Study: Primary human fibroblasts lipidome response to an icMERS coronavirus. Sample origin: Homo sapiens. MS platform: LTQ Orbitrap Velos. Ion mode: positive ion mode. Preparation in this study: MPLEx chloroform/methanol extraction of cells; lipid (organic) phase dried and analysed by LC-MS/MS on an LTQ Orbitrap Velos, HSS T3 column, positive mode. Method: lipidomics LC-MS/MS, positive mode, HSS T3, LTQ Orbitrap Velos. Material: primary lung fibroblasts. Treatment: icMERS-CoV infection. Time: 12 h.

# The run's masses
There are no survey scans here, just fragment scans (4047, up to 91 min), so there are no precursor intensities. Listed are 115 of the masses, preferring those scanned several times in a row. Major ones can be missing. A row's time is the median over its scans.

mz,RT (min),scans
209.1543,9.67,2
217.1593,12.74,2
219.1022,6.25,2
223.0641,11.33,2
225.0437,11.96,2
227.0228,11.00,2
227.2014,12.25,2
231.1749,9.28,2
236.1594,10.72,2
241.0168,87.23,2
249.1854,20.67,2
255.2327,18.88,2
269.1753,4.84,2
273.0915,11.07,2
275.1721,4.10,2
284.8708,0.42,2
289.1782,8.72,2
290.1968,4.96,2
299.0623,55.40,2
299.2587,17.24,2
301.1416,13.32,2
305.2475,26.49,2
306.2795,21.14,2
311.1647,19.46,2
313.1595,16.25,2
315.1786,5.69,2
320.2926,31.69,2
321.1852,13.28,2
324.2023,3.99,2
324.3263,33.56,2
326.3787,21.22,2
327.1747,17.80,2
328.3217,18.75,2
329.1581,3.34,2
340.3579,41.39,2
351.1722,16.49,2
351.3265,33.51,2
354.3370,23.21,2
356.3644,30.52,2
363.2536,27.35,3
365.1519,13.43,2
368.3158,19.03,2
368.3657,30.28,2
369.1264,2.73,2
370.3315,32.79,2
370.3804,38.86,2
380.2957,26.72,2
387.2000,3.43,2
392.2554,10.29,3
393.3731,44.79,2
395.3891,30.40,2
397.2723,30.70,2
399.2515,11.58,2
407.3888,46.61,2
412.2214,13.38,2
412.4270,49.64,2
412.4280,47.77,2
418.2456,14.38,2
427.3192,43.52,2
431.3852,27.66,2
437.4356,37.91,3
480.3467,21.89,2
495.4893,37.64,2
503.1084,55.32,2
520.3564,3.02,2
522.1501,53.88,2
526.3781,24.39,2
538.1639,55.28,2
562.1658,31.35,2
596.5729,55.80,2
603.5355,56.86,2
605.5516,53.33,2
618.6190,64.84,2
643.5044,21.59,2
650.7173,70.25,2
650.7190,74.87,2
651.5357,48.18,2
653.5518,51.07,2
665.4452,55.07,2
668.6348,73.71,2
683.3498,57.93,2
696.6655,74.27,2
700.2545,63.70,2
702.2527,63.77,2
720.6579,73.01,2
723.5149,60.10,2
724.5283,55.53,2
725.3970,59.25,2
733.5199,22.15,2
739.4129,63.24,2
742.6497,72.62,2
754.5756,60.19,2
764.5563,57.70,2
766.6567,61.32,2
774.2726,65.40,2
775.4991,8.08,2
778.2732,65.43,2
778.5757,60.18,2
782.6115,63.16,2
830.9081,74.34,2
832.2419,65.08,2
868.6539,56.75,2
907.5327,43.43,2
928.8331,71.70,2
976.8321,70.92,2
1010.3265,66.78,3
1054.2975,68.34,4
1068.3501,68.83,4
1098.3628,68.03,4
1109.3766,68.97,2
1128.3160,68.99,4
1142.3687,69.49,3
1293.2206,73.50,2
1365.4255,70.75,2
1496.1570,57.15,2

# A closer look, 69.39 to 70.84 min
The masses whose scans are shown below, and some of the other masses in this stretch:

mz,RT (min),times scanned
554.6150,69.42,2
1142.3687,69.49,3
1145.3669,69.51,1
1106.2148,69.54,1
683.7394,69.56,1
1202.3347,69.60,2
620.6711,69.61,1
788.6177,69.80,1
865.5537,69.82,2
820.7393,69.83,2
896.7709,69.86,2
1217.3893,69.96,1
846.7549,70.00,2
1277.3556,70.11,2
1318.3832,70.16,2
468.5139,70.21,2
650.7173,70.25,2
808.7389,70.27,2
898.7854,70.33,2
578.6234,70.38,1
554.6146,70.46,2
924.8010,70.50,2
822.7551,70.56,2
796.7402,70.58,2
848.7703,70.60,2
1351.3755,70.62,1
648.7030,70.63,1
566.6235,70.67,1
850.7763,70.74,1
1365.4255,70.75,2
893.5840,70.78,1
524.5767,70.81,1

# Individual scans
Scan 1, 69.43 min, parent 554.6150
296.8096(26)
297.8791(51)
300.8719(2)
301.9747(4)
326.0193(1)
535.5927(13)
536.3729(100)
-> Likely inorganic or metal-containing ion. Estimated probability 0.65.

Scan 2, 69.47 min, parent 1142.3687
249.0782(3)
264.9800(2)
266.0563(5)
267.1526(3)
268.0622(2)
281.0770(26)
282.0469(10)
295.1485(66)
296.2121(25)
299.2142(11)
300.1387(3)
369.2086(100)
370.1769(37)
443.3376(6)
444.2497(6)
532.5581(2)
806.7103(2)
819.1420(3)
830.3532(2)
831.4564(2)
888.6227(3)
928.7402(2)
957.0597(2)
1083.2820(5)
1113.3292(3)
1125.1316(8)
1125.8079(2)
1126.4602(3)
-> Likely siloxane background ion. This scan alone may not settle the call. Estimated probability 0.93.

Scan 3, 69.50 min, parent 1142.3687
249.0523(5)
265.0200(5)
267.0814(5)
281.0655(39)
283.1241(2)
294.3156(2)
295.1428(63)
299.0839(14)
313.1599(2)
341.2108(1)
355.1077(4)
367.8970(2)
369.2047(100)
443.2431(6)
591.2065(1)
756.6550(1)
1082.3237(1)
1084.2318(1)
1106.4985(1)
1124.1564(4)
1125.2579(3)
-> Likely siloxane background ion. This scan alone may not settle the call. Estimated probability 0.93.

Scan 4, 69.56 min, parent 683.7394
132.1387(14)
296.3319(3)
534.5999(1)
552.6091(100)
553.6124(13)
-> Likely inorganic or metal-containing ion. Estimated probability 0.80.

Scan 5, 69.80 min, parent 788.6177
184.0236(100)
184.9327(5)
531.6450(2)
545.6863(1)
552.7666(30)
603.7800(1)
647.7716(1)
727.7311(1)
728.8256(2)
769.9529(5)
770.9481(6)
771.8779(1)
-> Probably PC 36:1, C44H86NO8P, as [M+H]+. This scan alone may not settle the call. Estimated probability 0.71.
Assigned peaks: m/z 184.0236 C7H6NO5+

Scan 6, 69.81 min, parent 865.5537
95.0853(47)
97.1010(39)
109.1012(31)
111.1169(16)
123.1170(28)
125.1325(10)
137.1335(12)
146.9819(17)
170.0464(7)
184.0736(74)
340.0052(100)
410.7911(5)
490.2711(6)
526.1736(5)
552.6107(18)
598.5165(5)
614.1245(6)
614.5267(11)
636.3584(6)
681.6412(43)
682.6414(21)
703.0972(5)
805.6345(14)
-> Low-mass fragments fit 125.1325 C9H17+, 123.1170 C9H15+, 111.1169 C8H15+, 109.1012 C8H13+, 97.1010 C7H13+, 95.0853 C7H11+. Formula: undetermined. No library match.

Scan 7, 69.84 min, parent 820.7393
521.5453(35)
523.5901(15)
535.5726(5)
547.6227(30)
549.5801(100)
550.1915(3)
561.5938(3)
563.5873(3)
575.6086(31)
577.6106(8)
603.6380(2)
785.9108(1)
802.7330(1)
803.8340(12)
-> Ion formula C51H98NO6+; adduct and structure open. This scan alone may not settle the call.

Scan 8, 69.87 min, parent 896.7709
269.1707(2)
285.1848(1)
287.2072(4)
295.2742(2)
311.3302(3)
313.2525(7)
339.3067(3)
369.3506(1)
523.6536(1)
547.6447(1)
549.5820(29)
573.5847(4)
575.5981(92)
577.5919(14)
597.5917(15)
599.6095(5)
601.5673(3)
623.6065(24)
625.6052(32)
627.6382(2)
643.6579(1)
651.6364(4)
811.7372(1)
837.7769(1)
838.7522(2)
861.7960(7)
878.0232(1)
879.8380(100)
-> Tentative composition C57H102NO6+.

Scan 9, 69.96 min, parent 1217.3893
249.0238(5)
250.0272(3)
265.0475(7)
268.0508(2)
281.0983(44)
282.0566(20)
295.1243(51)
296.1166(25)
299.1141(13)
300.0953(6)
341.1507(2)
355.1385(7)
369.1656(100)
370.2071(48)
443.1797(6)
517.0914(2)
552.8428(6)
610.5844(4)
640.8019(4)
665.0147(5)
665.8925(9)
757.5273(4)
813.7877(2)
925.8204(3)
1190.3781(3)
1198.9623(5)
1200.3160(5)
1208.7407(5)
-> Likely siloxane background ion. This scan alone may not settle the call. Estimated probability 0.93.

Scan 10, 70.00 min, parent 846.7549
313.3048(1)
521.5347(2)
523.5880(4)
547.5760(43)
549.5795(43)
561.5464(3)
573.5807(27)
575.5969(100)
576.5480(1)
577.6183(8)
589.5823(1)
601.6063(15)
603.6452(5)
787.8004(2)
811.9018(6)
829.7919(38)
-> Tentative composition C53H100NO6+. This scan alone may not settle the call.

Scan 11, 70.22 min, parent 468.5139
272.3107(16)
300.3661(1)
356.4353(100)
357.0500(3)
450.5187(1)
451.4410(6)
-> Ion formula C31H66NO+; adduct and structure open. This scan alone may not settle the call.

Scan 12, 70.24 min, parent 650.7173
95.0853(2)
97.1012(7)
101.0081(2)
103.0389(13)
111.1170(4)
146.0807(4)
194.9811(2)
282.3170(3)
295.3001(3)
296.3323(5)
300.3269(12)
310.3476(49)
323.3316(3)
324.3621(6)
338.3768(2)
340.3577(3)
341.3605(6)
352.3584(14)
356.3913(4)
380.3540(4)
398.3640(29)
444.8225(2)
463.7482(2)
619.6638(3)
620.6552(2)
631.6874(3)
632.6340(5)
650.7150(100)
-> Likely inorganic or metal-containing ion. This scan alone may not settle the call. Estimated probability 0.69.

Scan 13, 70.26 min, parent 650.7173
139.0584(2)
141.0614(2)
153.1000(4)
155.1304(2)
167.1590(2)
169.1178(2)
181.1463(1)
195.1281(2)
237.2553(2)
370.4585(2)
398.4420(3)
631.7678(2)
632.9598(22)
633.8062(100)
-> Likely inorganic or metal-containing ion. This scan alone may not settle the call. Estimated probability 0.76.

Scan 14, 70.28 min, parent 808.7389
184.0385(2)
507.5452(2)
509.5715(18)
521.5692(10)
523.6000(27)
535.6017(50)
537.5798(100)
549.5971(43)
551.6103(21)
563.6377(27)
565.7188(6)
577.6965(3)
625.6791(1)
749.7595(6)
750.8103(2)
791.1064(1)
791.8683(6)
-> Tentative composition C50H98NO6+.

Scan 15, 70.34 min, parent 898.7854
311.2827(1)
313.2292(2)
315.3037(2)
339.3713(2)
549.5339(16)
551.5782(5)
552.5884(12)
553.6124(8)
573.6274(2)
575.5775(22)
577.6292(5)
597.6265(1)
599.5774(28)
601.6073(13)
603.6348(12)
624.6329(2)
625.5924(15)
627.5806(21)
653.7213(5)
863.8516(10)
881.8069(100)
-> Tentative composition C57H104NO6+.

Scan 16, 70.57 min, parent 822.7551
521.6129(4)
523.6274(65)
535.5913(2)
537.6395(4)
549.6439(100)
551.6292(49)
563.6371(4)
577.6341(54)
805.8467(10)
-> Ion formula C51H100NO6+; adduct and structure open. This scan alone may not settle the call.

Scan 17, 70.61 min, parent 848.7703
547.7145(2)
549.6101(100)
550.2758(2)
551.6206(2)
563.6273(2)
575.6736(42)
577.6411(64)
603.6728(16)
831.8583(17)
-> Ion formula C53H102NO6+; adduct and structure open. This scan alone may not settle the call.

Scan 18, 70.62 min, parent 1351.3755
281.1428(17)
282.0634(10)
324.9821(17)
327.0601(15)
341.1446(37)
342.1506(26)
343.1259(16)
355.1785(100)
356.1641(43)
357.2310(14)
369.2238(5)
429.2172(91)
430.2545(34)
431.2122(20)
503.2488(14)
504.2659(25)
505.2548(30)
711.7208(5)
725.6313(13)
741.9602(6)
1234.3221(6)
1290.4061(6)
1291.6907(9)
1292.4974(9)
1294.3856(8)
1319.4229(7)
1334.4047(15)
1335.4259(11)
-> Likely siloxane background ion. This scan alone may not settle the call. Estimated probability 0.93.

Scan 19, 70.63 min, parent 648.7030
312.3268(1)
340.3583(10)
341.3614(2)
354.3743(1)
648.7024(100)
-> [M+H]+ of C44H89NO; a weak lead is N-docosyldocosanamide, CCCCCCCCCCCCCCCCCCCCCCNC(=O)CCCCCCCCCCCCCCCCCCCCC or something close to it. Estimated probability 0.51.
Assigned peaks: m/z 648.7024 C44H90NO+ (precursor); m/z 354.3743 C23H48NO+; m/z 340.3583 C22H46NO+; m/z 312.3268 C20H42NO+

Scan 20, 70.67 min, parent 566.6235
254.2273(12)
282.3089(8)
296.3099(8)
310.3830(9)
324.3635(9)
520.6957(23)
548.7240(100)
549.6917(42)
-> Ion formula C38H80NO+; adduct and structure open. This scan alone may not settle the call.

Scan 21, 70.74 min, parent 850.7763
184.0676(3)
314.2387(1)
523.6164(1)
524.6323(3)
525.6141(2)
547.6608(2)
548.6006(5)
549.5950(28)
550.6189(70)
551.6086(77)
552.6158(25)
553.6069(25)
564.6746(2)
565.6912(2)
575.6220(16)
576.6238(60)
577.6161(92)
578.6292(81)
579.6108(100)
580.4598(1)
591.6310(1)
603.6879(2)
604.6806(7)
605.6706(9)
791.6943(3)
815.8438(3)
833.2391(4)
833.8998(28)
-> Tentative composition C53H102NO6+. What was isolated is the M+2 isotope of that ion.

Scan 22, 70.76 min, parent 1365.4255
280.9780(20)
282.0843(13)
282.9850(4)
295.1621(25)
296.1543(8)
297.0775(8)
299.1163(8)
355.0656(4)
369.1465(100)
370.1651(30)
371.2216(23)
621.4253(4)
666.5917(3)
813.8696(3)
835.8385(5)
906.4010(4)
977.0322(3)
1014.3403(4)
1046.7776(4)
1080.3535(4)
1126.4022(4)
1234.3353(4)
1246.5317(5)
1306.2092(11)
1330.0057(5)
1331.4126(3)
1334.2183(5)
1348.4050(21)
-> Likely siloxane background ion. This scan alone may not settle the call. Estimated probability 0.93.

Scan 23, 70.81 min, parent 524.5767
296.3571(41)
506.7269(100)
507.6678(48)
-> Tentative composition C35H74NO+.

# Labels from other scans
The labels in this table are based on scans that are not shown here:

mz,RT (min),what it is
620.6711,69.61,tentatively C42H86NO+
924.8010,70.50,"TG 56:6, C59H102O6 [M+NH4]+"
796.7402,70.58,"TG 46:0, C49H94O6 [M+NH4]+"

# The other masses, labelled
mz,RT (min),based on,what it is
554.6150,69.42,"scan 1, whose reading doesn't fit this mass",unlabelled
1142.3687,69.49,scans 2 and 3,probably a siloxane background ion
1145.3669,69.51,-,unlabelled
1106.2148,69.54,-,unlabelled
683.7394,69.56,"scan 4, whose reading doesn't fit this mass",unlabelled
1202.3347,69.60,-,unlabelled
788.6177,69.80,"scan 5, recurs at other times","likely PC 36:1, C44H86NO8P [M+H]+ (perhaps background, or a peak's tail)"
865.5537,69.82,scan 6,unlabelled
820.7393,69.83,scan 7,probably C51H98NO6+
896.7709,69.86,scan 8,tentatively C57H102NO6+
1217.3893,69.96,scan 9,probably a siloxane background ion
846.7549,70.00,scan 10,tentatively C53H100NO6+
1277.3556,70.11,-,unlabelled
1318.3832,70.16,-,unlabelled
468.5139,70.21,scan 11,probably C31H66NO+
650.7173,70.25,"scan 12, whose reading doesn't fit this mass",unlabelled
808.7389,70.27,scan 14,tentatively C50H98NO6+
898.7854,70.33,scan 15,tentatively C57H104NO6+
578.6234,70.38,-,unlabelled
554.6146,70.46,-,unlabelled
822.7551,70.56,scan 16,probably C51H100NO6+
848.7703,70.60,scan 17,probably C53H102NO6+
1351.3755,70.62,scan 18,probably a siloxane background ion
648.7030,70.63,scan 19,"tentatively N-docosyldocosanamide or an isomer, C44H89NO [M+H]+"
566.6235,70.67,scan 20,probably C38H80NO+
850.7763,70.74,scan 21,perhaps an isotope peak of C53H102NO6+
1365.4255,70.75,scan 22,probably a siloxane background ion
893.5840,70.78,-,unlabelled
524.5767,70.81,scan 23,tentatively C35H74NO+